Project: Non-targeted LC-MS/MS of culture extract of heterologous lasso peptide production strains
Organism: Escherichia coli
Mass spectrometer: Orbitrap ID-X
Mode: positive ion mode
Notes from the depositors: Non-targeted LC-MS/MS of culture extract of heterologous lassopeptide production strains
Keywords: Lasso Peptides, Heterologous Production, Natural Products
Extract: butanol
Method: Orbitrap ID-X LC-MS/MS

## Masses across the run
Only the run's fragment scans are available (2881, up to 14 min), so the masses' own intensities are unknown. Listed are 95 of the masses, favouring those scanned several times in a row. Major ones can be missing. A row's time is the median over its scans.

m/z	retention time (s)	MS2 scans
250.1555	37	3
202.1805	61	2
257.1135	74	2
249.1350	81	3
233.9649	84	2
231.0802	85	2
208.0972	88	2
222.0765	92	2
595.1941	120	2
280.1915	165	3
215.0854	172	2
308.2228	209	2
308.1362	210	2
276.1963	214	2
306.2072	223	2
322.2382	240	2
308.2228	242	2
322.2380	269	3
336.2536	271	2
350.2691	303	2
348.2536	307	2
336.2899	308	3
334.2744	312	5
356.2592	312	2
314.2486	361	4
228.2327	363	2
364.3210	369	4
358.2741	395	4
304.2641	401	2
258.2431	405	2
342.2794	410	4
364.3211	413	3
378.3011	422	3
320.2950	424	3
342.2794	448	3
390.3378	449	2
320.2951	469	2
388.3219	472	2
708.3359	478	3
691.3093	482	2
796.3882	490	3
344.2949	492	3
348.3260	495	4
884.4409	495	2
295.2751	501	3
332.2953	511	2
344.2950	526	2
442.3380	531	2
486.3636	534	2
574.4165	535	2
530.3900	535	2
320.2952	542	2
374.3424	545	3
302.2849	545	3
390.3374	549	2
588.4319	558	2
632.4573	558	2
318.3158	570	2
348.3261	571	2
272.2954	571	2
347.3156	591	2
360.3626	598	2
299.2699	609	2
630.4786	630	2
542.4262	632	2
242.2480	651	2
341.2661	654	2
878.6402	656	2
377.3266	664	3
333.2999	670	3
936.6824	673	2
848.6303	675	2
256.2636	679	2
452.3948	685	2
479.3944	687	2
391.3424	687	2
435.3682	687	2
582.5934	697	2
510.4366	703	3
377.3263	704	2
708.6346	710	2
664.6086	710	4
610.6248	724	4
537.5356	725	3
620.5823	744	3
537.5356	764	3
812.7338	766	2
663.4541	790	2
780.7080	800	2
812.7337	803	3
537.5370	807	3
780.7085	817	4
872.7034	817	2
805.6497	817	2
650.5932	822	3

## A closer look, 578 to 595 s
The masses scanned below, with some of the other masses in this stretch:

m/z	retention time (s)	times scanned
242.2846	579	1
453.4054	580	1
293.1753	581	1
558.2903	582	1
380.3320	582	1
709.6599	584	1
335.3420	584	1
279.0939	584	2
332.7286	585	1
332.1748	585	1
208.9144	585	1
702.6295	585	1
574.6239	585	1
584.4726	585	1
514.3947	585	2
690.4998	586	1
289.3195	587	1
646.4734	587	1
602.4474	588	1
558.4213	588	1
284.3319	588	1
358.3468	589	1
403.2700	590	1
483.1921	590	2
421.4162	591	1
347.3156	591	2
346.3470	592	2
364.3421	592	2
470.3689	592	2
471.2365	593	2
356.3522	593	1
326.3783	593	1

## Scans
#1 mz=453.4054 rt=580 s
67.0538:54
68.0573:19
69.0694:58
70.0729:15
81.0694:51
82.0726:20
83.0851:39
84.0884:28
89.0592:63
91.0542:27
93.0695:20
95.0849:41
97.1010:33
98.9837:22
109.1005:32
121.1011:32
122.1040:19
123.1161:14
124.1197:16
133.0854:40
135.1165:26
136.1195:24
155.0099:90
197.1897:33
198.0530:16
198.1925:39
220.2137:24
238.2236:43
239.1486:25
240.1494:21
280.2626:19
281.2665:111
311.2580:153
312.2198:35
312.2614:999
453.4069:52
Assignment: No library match. No confident formula. Small ions: 89.0592 C4H9O2+, 81.0694 C6H9+, 69.0694 C5H9+, 67.0538 C5H7+.

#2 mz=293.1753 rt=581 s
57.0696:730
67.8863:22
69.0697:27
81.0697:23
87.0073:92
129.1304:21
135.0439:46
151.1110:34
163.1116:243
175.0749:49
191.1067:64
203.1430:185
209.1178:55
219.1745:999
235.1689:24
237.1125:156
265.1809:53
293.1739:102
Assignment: Likely formula C17H24O4 ([M+H]+, ion C17H25O4+). Confidence 0.99.
Peak assignments: 57.0696 = C4H9+ | 87.0073 = C3H3O3+ | 135.0439 = C8H7O2+ | 163.1116 = C11H15O+ | 175.0749 = C11H11O2+ | 191.1067 = C12H15O2+ | 203.1430 = C14H19O+ (loss of C3H6O3) | 209.1178 = C12H17O3+ (loss of C5H8O) | 219.1745 = C15H23O+ (loss of C2H2O3) | 237.1125 = C13H17O4+ (loss of C4H8) | 293.1739 = C17H25O4+ precursor
Possible structures for C17H24O4 [M+H]+ (probability): 3-(3,5-ditert-butyl-4-hydroxyphenyl)-2-oxopropanoic acid, CC(C)(C)c1cc(CC(=O)C(=O)O)cc(C(C)(C)C)c1O, p=0.48 | other, p=0.52

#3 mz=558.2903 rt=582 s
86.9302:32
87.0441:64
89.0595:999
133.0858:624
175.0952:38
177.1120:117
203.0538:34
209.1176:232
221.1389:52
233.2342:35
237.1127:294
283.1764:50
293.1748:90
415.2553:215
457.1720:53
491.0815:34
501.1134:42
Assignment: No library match. No confident formula. Small ions: 133.0858 C6H13O3+, 89.0595 C4H9O2+, 87.0441 C4H7O2+. Commonly read as 133.0858 (polyethylene glycol unit), 89.0595 (polyethylene glycol unit), though other structures fit.

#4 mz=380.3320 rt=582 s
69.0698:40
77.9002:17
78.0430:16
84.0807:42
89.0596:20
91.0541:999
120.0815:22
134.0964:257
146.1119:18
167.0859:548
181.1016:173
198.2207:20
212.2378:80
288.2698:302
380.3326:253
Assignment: Likely formula C27H42N ([M]+, ion C27H42N+). Confidence 0.95.
Peak assignments: 69.0698 = C5H9+ | 84.0807 = C5H10N+ | 91.0541 = C7H7+ | 134.0964 = C9H12N+ | 167.0859 = C13H11+ | 181.1016 = C14H13+ | 212.2378 = C14H30N+ | 380.3326 = C27H42N+ precursor
Possible structures for C27H42N [M]+ (probability): dibenzyl-dodecyl-methylazanium, CCCCCCCCCCCC[N+](C)(Cc1ccccc1)Cc1ccccc1, p=0.48 | other, p=0.52

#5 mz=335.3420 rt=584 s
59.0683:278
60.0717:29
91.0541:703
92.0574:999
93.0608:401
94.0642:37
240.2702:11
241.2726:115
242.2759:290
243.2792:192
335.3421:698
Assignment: Best ion formula, uncertain: C22H43N2+. Another ion of the same compound would help confirm this. Some main peaks are unassigned, so the spectrum may be mixed.

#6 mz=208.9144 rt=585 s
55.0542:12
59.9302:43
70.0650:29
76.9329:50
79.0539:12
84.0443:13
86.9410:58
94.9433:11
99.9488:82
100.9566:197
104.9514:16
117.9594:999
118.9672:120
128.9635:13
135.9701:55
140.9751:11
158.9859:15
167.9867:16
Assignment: Likely inorganic or metal-containing ion. Confidence 0.65.

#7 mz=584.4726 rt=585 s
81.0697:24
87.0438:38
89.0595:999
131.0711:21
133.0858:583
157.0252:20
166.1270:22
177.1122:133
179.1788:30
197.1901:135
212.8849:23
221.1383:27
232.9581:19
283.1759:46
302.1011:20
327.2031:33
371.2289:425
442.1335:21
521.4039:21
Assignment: [M+NH4]+ of C30H62O9; a weak lead is CCCCCCCCCCCCCCOCCOCCOCCOCCOCCOCCOCCOCCO or something close to it. Confidence 0.59. Likely class: Organooxygen compounds.
Peak assignments: 89.0595 = C4H9O2+ | 133.0858 = C6H13O3+ | 177.1122 = C8H17O4+ | 197.1901 = C13H25O+

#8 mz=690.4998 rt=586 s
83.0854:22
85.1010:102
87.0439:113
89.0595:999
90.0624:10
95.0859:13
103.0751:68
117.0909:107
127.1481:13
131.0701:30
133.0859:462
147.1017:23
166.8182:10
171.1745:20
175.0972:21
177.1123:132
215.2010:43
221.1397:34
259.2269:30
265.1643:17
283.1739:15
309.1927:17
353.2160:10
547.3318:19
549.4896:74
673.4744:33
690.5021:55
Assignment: [M+NH4]+ of C33H68O13; best candidate, uncertain: CCCCCCCCCOCCOCCOCCOCCOCCOCCOCCOCCOCCOCCOCCOCCO. Confidence 0.51.
Peak assignments: 85.1010 = C6H13+ | 87.0439 = C4H7O2+ | 89.0595 = C4H9O2+ | 103.0751 = C5H11O2+ | 117.0909 = C6H13O2+ | 133.0859 = C6H13O3+ | 177.1123 = C8H17O4+ | 215.2010 = C13H27O2+ | 690.5021 = C33H72NO13+ precursor
Possible structures for C33H68O13 [M+NH4]+ (probability): CCCCCCCCCOCCOCCOCCOCCOCCOCCOCCOCCOCCOCCOCCOCCO, p=0.51 | other, p=0.49

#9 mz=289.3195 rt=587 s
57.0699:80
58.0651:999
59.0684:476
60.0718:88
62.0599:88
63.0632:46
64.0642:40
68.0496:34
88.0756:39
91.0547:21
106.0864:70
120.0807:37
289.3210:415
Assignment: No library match. No confident formula. Small ions: 62.0599 C2H8NO+, 58.0651 C3H8N+, 57.0699 C4H9+.

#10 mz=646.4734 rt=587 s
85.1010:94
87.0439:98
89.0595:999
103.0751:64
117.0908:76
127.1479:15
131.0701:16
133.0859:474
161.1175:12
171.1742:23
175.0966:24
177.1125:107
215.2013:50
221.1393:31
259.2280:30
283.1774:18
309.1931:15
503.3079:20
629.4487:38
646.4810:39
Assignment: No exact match. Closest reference: Polidocanol, CCCCCCCCCCCCOCCOCCOCCOCCOCCOCCOCCOCCOCCO ([M+NH4]+ 600.4681), shifted by +46.0055 (+CH2O2). 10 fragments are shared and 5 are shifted. Ion C31H68NO12+, neutral C31H64O12. The link is tentative.
Peak assignments: 85.1010 = C6H13+ | 87.0439 = C4H7O2+ | 89.0595 = C4H9O2+ | 103.0751 = C5H11O2+ | 117.0908 = C6H13O2+ | 127.1479 = C9H19+ | 131.0701 = C6H11O3+ | 133.0859 = C6H13O3+ | 161.1175 = C8H17O3+ | 175.0966 = C8H15O4+ | 177.1125 = C8H17O4+ | 215.2013 = C13H27O2+

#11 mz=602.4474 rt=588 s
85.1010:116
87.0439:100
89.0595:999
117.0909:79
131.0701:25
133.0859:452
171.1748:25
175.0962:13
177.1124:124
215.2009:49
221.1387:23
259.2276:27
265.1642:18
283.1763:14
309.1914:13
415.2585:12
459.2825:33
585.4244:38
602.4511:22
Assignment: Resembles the [M+NH4]+ spectrum of Polidocanol (CCCCCCCCCCCCOCCOCCOCCOCCOCCOCCOCCOCCOCCO, m/z 600.4681); the precursor differs by +O -CH2. 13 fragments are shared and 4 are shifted. So [M+NH4]+ of C29H60O11. The scaffold is a hypothesis.
Peak assignments: 85.1010 = C6H13+ | 87.0439 = C4H7O2+ | 89.0595 = C4H9O2+ | 117.0909 = C6H13O2+ | 131.0701 = C6H11O3+ | 133.0859 = C6H13O3+ | 171.1748 = C11H23O+ | 175.0962 = C8H15O4+ | 177.1124 = C8H17O4+ | 215.2009 = C13H27O2+ | 221.1387 = C10H21O5+ | 265.1642 = C12H25O6+ | 309.1914 = C14H29O7+ | 602.4511 = C29H64NO11+ precursor

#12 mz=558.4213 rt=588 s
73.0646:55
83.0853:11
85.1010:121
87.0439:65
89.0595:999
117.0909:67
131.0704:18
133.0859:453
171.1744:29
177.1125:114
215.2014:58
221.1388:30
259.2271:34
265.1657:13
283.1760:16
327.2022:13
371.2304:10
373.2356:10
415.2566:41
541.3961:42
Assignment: [M+NH4]+ of C27H56O10; best candidate, uncertain: CCCCCCCCCOCCOCCOCCOCCOCCOCCOCCOCCOCCO. Confidence 0.70.
Peak assignments: 73.0646 = C4H9O+ | 85.1010 = C6H13+ | 87.0439 = C4H7O2+ | 89.0595 = C4H9O2+ | 117.0909 = C6H13O2+ | 133.0859 = C6H13O3+ | 177.1125 = C8H17O4+
Possible structures for C27H56O10 [M+NH4]+ (probability): CCCCCCCCCOCCOCCOCCOCCOCCOCCOCCOCCOCCO, p=0.70 | other, p=0.30

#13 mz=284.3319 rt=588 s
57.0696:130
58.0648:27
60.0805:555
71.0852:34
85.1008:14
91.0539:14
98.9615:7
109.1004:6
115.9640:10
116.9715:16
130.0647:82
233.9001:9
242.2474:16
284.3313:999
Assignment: Likely cetrimonium, CCCCCCCCCCCCCCCC[N+](C)(C)C or a close isomer (C19H42N, [M]+). Confidence 0.77.
Peak assignments: 57.0696 = C4H9+ | 58.0648 = C3H8N+ | 60.0805 = C3H10N+ | 71.0852 = C5H11+ | 284.3313 = C19H42N+ precursor

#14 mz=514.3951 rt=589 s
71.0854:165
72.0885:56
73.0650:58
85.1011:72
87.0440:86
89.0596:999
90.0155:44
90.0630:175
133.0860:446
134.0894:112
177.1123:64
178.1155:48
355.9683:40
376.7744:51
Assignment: Likely formula C25H52O9 ([M+NH4]+, ion C25H56NO9+). Confidence 0.94.
Peak assignments: 71.0854 = C5H11+ | 73.0650 = C4H9O+ | 85.1011 = C6H13+ | 87.0440 = C4H7O2+ | 89.0596 = C4H9O2+ | 133.0860 = C6H13O3+ | 177.1123 = C8H17O4+
Possible structures for C25H52O9 [M+NH4]+ (probability): CCCCCCCCCOCCOCCOCCOCCOCCOCCOCCOCCO, p=0.46 | CC(C)CCCCCCOCCOCCOCCOCCOCCOCCOCCOCCO (in silico), p=0.03 | other, p=0.51

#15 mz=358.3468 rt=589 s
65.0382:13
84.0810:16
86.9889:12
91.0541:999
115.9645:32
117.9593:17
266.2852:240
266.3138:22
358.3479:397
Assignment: [M]+ of C25H44N; a weak lead is benzyl-[(E)-hexadec-9-enyl]-dimethylazanium, CCCCCCC=CCCCCCCCC[N+](C)(C)Cc1ccccc1 or something close to it. Confidence 0.57.
Peak assignments: 91.0541 = C7H7+ | 358.3479 = C25H44N+ precursor

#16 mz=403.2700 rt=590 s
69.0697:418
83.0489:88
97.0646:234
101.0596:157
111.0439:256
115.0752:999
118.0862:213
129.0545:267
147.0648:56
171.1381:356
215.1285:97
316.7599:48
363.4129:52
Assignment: Best ion formula, uncertain: C21H39O7+. Confidence 0.64.
Peak assignments: 69.0697 = C5H9+ | 83.0489 = C5H7O+ | 97.0646 = C6H9O+ | 101.0596 = C5H9O2+ | 111.0439 = C6H7O2+ | 115.0752 = C6H11O2+ | 129.0545 = C6H9O3+ | 147.0648 = C6H11O4+ | 171.1381 = C10H19O2+ | 215.1285 = C11H19O4+

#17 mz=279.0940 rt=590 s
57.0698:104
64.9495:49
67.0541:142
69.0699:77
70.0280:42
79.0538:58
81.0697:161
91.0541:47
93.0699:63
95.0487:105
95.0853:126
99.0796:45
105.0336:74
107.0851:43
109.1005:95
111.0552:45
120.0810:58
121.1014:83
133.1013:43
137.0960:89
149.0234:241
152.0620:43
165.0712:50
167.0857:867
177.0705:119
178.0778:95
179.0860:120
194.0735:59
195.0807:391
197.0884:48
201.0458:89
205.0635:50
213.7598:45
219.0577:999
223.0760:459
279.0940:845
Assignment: Composition C18H16OP+; not identified further.

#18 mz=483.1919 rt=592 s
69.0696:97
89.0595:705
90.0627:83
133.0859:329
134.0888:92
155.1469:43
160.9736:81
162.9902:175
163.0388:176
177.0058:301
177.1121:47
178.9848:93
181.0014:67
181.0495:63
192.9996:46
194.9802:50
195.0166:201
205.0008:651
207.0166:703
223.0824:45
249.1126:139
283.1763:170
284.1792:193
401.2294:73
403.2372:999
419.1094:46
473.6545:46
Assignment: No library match. No confident formula. Small ions: 133.0859 C6H13O3+, 89.0595 C4H9O2+, 69.0696 C5H9+. Commonly read as 133.0859 (polyethylene glycol unit), 89.0595 (polyethylene glycol unit), though other structures fit.

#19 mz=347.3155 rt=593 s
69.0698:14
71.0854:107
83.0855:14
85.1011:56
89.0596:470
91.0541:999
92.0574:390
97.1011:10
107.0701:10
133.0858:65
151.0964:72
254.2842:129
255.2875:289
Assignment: [M+H]+ of C20H42O4; a weak lead is 2-[2-(2-tetradecoxyethoxy)ethoxy]ethanol, CCCCCCCCCCCCCCOCCOCCOCCO or something close to it. Confidence 0.52.
Peak assignments: 71.0854 = C5H11+ | 85.1011 = C6H13+ | 91.0541 = C7H7+ | 151.0964 = C6H15O4+
Possible structures for C20H42O4 [M+H]+ (probability): 2-[2-(2-tetradecoxyethoxy)ethoxy]ethanol, CCCCCCCCCCCCCCOCCOCCOCCO, p=0.37 | other, p=0.63

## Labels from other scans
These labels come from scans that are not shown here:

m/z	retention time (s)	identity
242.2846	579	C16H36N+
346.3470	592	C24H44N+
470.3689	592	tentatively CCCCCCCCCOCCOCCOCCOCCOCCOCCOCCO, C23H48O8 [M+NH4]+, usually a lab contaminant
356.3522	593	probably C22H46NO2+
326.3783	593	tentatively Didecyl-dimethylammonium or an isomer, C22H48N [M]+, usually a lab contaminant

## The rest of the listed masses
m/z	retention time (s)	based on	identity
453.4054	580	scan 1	unknown
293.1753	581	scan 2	probably C17H24O4 [M+H]+
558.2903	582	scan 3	unknown
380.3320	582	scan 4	probably C27H42N [M]+
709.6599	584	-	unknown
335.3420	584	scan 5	tentatively C22H43N2+ (the spectrum may be mixed)
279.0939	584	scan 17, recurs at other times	probably C18H16OP+ (perhaps background, or a peak's tail)
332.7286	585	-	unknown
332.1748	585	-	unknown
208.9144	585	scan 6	probably an inorganic or metal-containing ion
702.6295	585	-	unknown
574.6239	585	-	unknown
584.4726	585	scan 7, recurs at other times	tentatively CCCCCCCCCCCCCCOCCOCCOCCOCCOCCOCCOCCOCCO or an isomer, C30H62O9 [M+NH4]+, usually a lab contaminant (perhaps background, or a peak's tail)
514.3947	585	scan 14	probably C25H52O9 [M+NH4]+, in a PEG-type series, so probably a contaminant
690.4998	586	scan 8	tentatively CCCCCCCCCOCCOCCOCCOCCOCCOCCOCCOCCOCCOCCOCCOCCO, C33H68O13 [M+NH4]+, usually a lab contaminant
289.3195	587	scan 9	unknown
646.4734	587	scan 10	probably C31H64O12 [M+NH4]+, in a PEG-type series, so probably a contaminant
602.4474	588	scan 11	probably C29H60O11 [M+NH4]+, in a PEG-type series, so probably a contaminant
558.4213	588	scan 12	tentatively CCCCCCCCCOCCOCCOCCOCCOCCOCCOCCOCCOCCO, C27H56O10 [M+NH4]+, usually a lab contaminant
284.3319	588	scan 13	likely cetrimonium or an isomer, C19H42N [M]+, usually a lab contaminant
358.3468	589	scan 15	tentatively benzyl-[(E)-hexadec-9-enyl]-dimethylazanium or an isomer, C25H44N [M]+, usually a lab contaminant
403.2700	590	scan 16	tentatively C21H39O7+
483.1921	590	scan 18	unknown
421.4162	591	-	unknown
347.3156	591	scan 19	tentatively 2-[2-(2-tetradecoxyethoxy)ethoxy]ethanol or an isomer, C20H42O4 [M+H]+, usually a lab contaminant
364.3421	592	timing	probably [M+NH4]+ of the molecule that gives 347.3156 (tentatively 2-[2-(2-tetradecoxyethoxy)ethoxy]ethanol or an isomer), usually a lab contaminant
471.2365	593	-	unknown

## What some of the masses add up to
- At 591 s, 2 masses probably come from one molecule, tentatively 2-[2-(2-tetradecoxyethoxy)ethoxy]ethanol or an isomer (C20H42O4), usually a lab contaminant: 347.3156 [M+H]+ and 364.3421 [M+NH4]+.